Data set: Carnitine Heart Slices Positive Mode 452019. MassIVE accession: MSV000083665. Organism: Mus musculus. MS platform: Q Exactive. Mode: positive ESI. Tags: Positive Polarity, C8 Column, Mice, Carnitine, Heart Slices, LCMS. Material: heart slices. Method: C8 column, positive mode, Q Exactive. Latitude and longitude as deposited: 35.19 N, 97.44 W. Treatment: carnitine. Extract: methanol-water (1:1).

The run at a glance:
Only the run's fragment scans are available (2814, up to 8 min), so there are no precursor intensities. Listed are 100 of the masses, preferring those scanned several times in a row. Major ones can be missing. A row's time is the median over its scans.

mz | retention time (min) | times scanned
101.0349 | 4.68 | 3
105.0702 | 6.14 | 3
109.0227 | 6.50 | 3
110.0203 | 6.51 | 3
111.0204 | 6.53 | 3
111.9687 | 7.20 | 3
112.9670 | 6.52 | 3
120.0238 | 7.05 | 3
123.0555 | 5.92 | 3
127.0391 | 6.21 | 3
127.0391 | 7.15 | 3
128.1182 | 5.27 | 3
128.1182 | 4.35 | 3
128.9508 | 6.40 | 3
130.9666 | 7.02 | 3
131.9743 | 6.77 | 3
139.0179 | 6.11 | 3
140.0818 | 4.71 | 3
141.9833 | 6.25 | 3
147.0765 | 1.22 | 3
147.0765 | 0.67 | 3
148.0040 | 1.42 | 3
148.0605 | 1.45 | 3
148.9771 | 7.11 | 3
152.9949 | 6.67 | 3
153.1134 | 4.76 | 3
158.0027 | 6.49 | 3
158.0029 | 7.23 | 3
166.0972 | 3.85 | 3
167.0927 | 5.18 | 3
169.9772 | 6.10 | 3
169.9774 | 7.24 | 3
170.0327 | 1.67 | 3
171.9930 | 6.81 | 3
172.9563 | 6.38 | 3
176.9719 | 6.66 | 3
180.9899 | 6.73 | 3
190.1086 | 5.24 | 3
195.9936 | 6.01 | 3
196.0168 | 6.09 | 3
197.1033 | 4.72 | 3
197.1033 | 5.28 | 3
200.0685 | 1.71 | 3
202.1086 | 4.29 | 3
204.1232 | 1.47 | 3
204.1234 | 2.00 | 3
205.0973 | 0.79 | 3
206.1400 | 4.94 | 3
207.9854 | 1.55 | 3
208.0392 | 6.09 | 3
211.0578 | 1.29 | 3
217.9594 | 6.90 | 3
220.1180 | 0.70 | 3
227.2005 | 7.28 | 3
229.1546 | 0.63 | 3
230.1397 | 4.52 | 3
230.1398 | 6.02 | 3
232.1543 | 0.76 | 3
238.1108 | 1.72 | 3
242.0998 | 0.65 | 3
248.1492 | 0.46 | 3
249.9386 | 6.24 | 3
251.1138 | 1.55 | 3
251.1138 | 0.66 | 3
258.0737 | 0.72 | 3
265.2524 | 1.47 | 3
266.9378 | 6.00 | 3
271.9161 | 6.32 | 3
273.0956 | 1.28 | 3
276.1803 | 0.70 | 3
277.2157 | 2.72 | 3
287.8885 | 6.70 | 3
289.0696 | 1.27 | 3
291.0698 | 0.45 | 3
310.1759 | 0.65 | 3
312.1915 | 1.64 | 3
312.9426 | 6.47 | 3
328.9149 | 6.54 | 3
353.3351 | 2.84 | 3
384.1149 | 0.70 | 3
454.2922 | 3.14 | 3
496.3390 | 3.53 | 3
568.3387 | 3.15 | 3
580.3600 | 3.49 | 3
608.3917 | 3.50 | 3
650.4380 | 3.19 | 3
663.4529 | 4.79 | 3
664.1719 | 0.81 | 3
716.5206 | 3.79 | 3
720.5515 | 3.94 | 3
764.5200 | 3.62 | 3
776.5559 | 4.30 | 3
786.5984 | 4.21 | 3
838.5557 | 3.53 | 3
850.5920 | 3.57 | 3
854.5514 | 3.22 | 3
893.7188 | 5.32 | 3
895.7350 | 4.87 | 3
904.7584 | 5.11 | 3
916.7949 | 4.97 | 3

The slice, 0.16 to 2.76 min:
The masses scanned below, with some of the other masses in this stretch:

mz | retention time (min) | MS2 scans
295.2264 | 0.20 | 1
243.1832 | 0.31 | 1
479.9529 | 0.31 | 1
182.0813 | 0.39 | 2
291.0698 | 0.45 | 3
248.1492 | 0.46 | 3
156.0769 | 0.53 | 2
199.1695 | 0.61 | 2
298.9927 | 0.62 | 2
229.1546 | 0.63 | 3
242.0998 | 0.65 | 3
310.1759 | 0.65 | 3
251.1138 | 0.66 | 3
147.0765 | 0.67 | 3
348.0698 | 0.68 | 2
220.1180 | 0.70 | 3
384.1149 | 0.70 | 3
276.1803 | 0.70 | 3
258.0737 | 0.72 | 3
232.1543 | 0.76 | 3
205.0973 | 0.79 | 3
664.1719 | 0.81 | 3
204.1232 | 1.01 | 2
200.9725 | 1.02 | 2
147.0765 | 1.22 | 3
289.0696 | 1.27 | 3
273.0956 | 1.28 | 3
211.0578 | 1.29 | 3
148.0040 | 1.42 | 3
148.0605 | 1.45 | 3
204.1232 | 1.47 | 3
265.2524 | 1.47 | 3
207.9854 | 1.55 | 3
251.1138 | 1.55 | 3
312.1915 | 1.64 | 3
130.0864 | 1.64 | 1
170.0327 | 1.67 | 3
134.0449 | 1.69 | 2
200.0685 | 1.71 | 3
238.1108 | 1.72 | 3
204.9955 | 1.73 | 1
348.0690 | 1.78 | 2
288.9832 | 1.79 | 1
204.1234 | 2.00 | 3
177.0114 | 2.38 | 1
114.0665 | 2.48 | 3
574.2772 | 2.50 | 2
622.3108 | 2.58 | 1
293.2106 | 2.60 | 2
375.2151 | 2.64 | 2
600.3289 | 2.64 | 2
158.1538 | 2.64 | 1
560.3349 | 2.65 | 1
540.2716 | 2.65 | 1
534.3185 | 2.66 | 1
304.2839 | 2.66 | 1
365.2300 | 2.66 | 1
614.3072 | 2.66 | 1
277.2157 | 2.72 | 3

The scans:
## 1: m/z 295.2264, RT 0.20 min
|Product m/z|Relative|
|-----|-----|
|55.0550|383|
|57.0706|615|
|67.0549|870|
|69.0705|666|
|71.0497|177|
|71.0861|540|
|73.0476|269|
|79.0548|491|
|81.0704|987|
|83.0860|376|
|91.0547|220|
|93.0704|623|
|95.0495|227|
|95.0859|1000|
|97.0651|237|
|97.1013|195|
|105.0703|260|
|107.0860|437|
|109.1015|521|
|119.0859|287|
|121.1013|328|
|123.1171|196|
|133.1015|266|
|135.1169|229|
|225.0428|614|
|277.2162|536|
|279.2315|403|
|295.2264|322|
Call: C18H31O3+; most likely C18H30O3 as [M+H]+. No structure assigned. (p = 0.79). Class: Fatty Acyls.
Peak formulas, by exact mass: 55.0550: C4H7+; 57.0706: C4H9+; 67.0549: C5H7+; 69.0705: C5H9+; 71.0497: C4H7O+; 71.0861: C5H11+; 79.0548: C6H7+; 81.0704: C6H9+; 83.0860: C6H11+; 91.0547: C7H7+; 93.0704: C7H9+; 95.0495: C6H7O+; 95.0859: C7H11+; 97.0651: C6H9O+; 97.1013: C7H13+; 105.0703: C8H9+; 107.0860: C8H11+; 109.1015: C8H13+; 119.0859: C9H11+; 121.1013: C9H13+; 123.1171: C9H15+; 133.1015: C10H13+; 135.1169: C10H15+; 277.2162: C18H29O2+ (H2O lost); 295.2264: C18H31O3+ (precursor)

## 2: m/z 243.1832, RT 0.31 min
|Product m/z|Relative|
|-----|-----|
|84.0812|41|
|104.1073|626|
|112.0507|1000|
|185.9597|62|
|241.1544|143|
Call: Fragments with one fitting formula: 112.0507 C4H6N3O+, 104.1073 C5H14NO+.

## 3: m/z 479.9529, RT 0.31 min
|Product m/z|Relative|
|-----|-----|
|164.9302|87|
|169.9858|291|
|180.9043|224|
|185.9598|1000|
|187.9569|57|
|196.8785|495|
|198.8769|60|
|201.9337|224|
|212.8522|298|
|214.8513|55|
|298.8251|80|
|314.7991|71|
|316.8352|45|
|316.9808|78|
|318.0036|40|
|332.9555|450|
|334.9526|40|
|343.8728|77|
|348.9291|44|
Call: Likely inorganic or metal-containing ion. (p = 0.80)

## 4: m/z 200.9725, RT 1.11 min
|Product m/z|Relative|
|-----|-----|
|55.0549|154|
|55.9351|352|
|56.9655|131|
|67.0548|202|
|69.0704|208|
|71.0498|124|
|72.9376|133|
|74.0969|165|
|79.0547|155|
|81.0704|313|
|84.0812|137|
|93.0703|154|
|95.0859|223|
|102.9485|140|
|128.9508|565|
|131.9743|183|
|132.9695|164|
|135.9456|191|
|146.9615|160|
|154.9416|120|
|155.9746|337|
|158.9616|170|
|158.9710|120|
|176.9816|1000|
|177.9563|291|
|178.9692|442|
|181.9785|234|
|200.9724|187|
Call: Likely inorganic or metal-containing ion. (p = 0.80)

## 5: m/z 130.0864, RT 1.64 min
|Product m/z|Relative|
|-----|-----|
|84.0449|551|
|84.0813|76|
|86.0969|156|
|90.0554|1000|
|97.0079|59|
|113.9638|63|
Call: C6H12NO2+; most likely C6H11NO2 as [M+H]+. No structure assigned. (p = 0.86). Class: Carboxylic acids and derivatives.
Structure candidates for C6H11NO2 [M+H]+, most likely first: 17% 2-(prop-1-en-2-ylamino)propanoic acid, C=C(C)NC(C)C(=O)O; 83% none of these
Peak formulas, by exact mass: 84.0449: C4H6NO+ (C2H6O lost); 84.0813: C5H10N+ (CH2O2 lost); 86.0969: C5H12N+ (CO2 lost); 90.0554: C3H8NO2+ (C3H4 lost)

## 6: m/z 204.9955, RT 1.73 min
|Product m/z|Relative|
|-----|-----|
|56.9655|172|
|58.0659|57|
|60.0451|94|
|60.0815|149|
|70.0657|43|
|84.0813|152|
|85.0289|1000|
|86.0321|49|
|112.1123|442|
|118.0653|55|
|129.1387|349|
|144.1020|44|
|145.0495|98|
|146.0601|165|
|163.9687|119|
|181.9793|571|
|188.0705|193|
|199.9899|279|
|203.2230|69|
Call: No annotation.

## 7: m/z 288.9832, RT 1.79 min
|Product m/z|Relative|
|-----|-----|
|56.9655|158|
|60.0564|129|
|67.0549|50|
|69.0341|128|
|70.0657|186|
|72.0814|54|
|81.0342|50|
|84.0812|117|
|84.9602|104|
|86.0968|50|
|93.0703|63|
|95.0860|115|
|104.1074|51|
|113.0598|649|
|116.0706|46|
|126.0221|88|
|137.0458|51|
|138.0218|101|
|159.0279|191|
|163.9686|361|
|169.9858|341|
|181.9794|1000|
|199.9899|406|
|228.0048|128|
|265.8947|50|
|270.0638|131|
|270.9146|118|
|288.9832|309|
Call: Fragments with one fitting formula: 86.0968 C5H12N+, 84.0812 C5H10N+, 81.0342 C5H5O+, 72.0814 C4H10N+, 70.0657 C4H8N+, 69.0341 C4H5O+.

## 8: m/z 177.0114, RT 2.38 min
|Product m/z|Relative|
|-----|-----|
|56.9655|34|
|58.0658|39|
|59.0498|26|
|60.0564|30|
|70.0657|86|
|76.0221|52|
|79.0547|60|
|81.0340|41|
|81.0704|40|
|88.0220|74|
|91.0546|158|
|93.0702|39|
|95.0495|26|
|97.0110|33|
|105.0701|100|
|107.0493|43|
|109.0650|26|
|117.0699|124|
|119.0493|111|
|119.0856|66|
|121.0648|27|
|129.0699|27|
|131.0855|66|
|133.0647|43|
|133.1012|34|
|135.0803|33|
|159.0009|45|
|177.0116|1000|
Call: Neutral losses: H2O to 159.0009.

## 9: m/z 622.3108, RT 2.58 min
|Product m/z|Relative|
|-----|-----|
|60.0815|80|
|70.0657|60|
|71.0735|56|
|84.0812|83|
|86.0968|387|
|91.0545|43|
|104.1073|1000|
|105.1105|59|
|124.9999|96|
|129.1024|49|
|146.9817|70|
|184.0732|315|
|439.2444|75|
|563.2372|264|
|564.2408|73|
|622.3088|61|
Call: Tentatively the lipid PC 22:5;O (C30H50NO9P, [M+Na]+). (p = 0.55).
Peak formulas, by exact mass: 60.0815: C3H10N+; 70.0657: C4H8N+; 84.0812: C5H10N+; 86.0968: C5H12N+; 91.0545: C7H7+; 104.1073: C5H14NO+; 146.9817: C2H5NaO4P+; 439.2444: C18H41NaO8P+; 563.2372: C27H41NaO9P+ (C3H9N lost); 622.3088: C30H50NNaO9P+ (precursor)

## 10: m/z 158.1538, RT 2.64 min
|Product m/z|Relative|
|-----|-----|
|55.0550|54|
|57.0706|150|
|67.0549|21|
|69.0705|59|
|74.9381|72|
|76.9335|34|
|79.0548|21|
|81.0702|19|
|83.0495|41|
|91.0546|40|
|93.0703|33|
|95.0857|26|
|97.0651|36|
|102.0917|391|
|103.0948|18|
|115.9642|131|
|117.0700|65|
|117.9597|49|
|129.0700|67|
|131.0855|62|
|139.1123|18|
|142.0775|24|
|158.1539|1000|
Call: C9H20NO+; most likely C9H19NO as [M+H]+. No structure assigned. (p = 0.83).
Peak formulas, by exact mass: 55.0550: C4H7+; 57.0706: C4H9+; 67.0549: C5H7+; 69.0705: C5H9+ (C4H11NO lost); 79.0548: C6H7+; 81.0702: C6H9+; 83.0495: C5H7O+; 95.0857: C7H11+; 102.0917: C5H12NO+ (C4H8 lost); 158.1539: C9H20NO+ (precursor)

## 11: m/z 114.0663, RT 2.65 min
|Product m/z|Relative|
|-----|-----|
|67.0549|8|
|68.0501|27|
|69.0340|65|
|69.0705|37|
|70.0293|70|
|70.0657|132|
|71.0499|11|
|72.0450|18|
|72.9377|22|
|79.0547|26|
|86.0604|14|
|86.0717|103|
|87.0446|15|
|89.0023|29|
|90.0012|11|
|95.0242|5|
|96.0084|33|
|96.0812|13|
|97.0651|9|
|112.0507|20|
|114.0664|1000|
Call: C4H8N3O+; most likely C4H7N3O as [M+H]+. No structure assigned.

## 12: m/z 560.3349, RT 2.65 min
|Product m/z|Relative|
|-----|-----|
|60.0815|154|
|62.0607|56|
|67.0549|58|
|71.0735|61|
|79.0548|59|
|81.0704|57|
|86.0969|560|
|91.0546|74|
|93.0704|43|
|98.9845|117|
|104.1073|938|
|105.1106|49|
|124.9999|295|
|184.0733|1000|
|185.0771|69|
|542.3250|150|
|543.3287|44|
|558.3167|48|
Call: C28H51NO8P+; most likely C28H50NO8P as [M+H]+. No structure assigned. (p = 0.98). Class: Glycerophospholipids.
Peak formulas, by exact mass: 60.0815: C3H10N+; 62.0607: C2H8NO+; 67.0549: C5H7+; 79.0548: C6H7+; 81.0704: C6H9+; 86.0969: C5H12N+; 91.0546: C7H7+; 93.0704: C7H9+; 98.9845: H4O4P+; 104.1073: C5H14NO+; 124.9999: C2H6O4P+; 184.0733: C5H15NO4P+; 542.3250: C28H49NO7P+ (H2O lost)

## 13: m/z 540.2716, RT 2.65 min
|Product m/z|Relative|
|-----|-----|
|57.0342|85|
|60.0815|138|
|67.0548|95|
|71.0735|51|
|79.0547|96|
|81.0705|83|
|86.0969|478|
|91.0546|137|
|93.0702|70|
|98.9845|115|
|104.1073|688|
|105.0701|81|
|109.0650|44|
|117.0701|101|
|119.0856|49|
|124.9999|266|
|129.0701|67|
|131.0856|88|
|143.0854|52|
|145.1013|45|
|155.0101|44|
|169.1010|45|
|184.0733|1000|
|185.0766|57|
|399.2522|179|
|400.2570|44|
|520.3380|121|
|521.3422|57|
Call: Ranked ion formulas (unconfirmed): C27H43NO8P+, score 0.74. The first would be C27H42NO8P as [M+H]+. Under C27H43NO8P+: fragments: 184.0733 C5H15NO4P+, 169.1010 C13H13+, 155.0101 C3H8O5P+, 145.1013 C11H13+, 143.0854 C11H11+, 131.0856 C10H11+, 129.0701 C10H9+, 124.9999 C2H6O4P+, 119.0856 C9H11+, 117.0701 C9H9+, 109.0650 C7H9O+, 105.0701 C8H9+, 104.1073 C5H14NO+, 98.9845 H4O4P+, 93.0702 C7H9+, 91.0546 C7H7+, 86.0969 C5H12N+, 81.0705 C6H9+, 79.0547 C6H7+, 67.0548 C5H7+, 60.0815 C3H10N+, 57.0342 C3H5O+.

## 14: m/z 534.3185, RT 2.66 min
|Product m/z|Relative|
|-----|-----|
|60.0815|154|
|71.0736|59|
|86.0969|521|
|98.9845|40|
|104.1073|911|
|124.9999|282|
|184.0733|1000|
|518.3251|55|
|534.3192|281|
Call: Probably PC 18:2, C26H48NO8P, as [M+H]+. (p = 0.71).
Peak formulas, by exact mass: 60.0815: C3H10N+; 86.0969: C5H12N+; 98.9845: H4O4P+; 104.1073: C5H14NO+; 124.9999: C2H6O4P+; 184.0733: C5H15NO4P+; 534.3192: C26H49NO8P+ (precursor)

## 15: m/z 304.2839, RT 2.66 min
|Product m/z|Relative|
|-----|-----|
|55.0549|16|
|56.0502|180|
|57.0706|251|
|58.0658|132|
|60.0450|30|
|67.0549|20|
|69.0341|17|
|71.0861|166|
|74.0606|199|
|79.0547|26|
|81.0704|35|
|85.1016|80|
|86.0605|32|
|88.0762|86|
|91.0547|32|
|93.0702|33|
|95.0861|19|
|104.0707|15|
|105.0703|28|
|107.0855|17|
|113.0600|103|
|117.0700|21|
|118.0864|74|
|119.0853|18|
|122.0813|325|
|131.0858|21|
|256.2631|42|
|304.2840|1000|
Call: C17H38NO3+; most likely C17H37NO3 as [M+H]+. No structure assigned. (p = 0.72).
Structure candidates for C17H37NO3 [M+H]+, most likely first: 53% N,N-bis(2-hydroxyethyl)tridecan-1-amine oxide, CCCCCCCCCCCCC[N+]([O-])(CCO)CCO; 47% none of these
Peak formulas, by exact mass: 55.0549: C4H7+; 56.0502: C3H6N+; 57.0706: C4H9+; 58.0658: C3H8N+; 60.0450: C2H6NO+; 67.0549: C5H7+; 69.0341: C4H5O+; 71.0861: C5H11+; 74.0606: C3H8NO+; 79.0547: C6H7+; 81.0704: C6H9+; 85.1016: C6H13+; 86.0605: C4H8NO+; 88.0762: C4H10NO+; 91.0547: C7H7+; 93.0702: C7H9+; 95.0861: C7H11+; 104.0707: C4H10NO2+; 105.0703: C8H9+; 107.0855: C8H11+; 113.0600: C6H9O2+; 118.0864: C5H12NO2+; 119.0853: C9H11+; 122.0813: C4H12NO3+; 256.2631: C16H34NO+ (CH4O2 lost); 304.2840: C17H38NO3+ (precursor)

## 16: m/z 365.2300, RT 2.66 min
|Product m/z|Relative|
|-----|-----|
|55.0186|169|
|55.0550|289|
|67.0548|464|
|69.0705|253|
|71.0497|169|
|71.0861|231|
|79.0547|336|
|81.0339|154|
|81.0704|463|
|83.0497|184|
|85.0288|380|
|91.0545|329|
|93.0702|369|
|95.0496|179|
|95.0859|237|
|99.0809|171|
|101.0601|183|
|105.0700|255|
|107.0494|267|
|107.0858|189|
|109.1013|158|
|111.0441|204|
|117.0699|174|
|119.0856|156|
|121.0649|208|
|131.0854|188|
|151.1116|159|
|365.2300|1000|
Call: Fragments with one fitting formula: 131.0854 C10H11+, 119.0856 C9H11+, 117.0699 C9H9+, 109.1013 C8H13+, 107.0858 C8H11+, 107.0494 C7H7O+, 105.0700 C8H9+, 101.0601 C5H9O2+, 99.0809 C6H11O+, 95.0859 C7H11+, 95.0496 C6H7O+, 93.0702 C7H9+, 91.0545 C7H7+, 85.0288 C4H5O2+, 83.0497 C5H7O+, 81.0704 C6H9+, 81.0339 C5H5O+, 79.0547 C6H7+, 71.0861 C5H11+, 71.0497 C4H7O+, 69.0705 C5H9+, 67.0548 C5H7+, 55.0550 C4H7+, 55.0186 C3H3O+.

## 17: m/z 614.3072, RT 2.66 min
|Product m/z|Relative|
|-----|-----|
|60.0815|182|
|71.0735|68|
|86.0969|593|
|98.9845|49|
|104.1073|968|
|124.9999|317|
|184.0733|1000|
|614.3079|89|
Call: Tentative composition C30H49NO10P+. (p = 0.90). Class: Glycerophospholipids.
Peak formulas, by exact mass: 60.0815: C3H10N+; 86.0969: C5H12N+; 98.9845: H4O4P+; 104.1073: C5H14NO+; 124.9999: C2H6O4P+; 184.0733: C5H15NO4P+; 614.3079: C30H49NO10P+ (precursor)

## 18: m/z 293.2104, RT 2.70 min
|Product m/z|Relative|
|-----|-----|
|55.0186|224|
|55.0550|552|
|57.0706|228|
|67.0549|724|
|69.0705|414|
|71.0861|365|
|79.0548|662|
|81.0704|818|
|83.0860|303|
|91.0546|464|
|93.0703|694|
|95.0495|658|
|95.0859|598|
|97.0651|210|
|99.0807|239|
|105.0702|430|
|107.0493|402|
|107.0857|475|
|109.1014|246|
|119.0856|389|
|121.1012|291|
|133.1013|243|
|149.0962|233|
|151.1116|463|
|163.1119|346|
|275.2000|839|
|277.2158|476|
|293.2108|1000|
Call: Ion formula C18H29O3+; adduct and structure open. (p = 1.00). Class: Fatty Acyls.
Peak formulas, by exact mass: 55.0186: C3H3O+; 55.0550: C4H7+; 57.0706: C4H9+; 67.0549: C5H7+; 69.0705: C5H9+; 71.0861: C5H11+; 79.0548: C6H7+; 81.0704: C6H9+; 83.0860: C6H11+; 91.0546: C7H7+; 93.0703: C7H9+; 95.0495: C6H7O+; 95.0859: C7H11+; 97.0651: C6H9O+; 99.0807: C6H11O+; 105.0702: C8H9+; 107.0493: C7H7O+; 107.0857: C8H11+; 109.1014: C8H13+; 119.0856: C9H11+; 121.1012: C9H13+; 133.1013: C10H13+; 149.0962: C10H13O+; 151.1116: C10H15O+; 163.1119: C11H15O+; 293.2108: C18H29O3+ (precursor)

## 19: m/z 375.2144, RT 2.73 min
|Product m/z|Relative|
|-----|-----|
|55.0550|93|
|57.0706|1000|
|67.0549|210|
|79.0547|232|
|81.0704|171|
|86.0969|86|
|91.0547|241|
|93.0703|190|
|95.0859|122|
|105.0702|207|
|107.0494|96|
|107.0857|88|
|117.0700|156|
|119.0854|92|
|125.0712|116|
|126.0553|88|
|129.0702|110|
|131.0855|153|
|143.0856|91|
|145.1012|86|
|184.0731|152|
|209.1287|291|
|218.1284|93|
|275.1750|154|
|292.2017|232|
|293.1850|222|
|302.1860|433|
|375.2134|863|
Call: Fragments with one fitting formula: 145.1012 C11H13+, 143.0856 C11H11+, 131.0855 C10H11+, 129.0702 C10H9+, 126.0553 C6H8NO2+, 119.0854 C9H11+, 117.0700 C9H9+, 107.0857 C8H11+, 107.0494 C7H7O+, 105.0702 C8H9+, 95.0859 C7H11+, 93.0703 C7H9+, 91.0547 C7H7+, 86.0969 C5H12N+, 81.0704 C6H9+, 79.0547 C6H7+, 67.0549 C5H7+, 57.0706 C4H9+, 55.0550 C4H7+.

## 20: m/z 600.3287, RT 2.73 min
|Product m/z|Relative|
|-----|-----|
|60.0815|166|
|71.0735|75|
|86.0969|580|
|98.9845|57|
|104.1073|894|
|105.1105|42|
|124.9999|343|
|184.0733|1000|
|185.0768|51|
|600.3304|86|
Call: Comes out with scan 9, and the two masses fit one molecule, C30H50NO9P, as [M+Na]+ there and [M+H]+ here. So this ion is probably C30H51NO9P+.
Peak formulas, by exact mass: 60.0815: C3H10N+; 86.0969: C5H12N+; 98.9845: H4O4P+; 104.1073: C5H14NO+; 124.9999: C2H6O4P+; 184.0733: C5H15NO4P+; 600.3304: C30H51NO9P+ (precursor)

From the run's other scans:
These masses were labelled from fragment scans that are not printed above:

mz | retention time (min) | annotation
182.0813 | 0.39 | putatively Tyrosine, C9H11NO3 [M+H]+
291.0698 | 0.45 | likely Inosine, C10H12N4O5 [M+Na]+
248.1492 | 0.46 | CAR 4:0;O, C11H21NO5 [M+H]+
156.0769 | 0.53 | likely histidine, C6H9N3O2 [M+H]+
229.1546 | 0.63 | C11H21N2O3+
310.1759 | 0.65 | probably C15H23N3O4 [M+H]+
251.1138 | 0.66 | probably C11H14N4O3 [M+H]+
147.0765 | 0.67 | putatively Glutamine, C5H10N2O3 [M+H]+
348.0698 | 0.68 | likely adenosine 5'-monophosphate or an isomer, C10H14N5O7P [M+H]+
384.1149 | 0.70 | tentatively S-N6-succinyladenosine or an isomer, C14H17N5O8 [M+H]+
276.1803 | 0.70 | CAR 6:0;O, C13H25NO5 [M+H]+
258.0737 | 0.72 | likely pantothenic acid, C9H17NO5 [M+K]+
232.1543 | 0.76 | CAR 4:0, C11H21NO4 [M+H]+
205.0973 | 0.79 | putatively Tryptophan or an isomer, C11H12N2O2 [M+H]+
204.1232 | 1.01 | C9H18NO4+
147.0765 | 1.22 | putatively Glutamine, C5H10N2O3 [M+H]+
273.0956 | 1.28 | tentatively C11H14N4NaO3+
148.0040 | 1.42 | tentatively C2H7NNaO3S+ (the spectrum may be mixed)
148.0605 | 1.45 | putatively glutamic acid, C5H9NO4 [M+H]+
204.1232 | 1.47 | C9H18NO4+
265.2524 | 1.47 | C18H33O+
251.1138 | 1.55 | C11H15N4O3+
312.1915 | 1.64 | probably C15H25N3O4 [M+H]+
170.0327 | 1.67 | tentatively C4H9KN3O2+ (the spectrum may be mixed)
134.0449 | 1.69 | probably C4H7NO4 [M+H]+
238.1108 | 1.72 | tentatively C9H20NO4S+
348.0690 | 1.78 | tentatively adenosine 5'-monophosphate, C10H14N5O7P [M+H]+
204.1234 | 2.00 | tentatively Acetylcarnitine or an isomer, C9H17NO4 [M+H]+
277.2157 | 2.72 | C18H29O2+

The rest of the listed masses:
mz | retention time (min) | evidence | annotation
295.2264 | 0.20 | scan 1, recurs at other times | probably C18H30O3 [M+H]+ (perhaps background, or a peak's tail)
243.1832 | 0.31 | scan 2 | not assigned
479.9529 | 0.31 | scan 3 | probably an inorganic or metal-containing ion
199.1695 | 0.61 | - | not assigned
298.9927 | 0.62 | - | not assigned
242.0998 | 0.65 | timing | probably [M+Na]+ of the molecule that gives 258.0737 (likely pantothenic acid)
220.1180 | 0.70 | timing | probably [M+H]+ of the molecule that gives 258.0737 (likely pantothenic acid)
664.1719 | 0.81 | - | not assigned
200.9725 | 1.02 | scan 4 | probably an inorganic or metal-containing ion
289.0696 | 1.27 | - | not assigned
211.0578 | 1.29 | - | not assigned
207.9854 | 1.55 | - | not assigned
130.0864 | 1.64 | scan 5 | probably C6H11NO2 [M+H]+
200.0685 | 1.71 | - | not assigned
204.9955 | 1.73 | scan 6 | not assigned
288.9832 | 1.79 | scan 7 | not assigned
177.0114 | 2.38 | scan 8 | not assigned
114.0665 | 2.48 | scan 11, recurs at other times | probably C4H7N3O [M+H]+ (perhaps background, or a peak's tail)
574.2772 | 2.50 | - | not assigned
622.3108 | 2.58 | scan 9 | tentatively PC 22:5;O, C30H50NO9P [M+Na]+
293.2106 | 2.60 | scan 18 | C18H29O3+
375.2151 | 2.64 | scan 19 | not assigned
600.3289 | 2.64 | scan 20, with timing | probably [M+H]+ of the molecule that gives 622.3108 (tentatively PC 22:5;O)
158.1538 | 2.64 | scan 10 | probably C9H19NO [M+H]+
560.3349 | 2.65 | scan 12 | probably C28H50NO8P [M+H]+
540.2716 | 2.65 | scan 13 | not assigned
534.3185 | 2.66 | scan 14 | likely PC 18:2, C26H48NO8P [M+H]+
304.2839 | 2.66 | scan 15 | probably C17H37NO3 [M+H]+
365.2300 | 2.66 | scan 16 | not assigned
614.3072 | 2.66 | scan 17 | tentatively C30H49NO10P+

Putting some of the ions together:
- At 0.72 min, 3 masses probably come from one molecule, likely pantothenic acid (C9H17NO5): 258.0737 [M+K]+, 220.1180 [M+H]+ and 242.0998 [M+Na]+.
- At 2.58 min, 2 masses probably come from one molecule, tentatively PC 22:5;O (C30H50NO9P): 622.3108 [M+Na]+ and 600.3289 [M+H]+.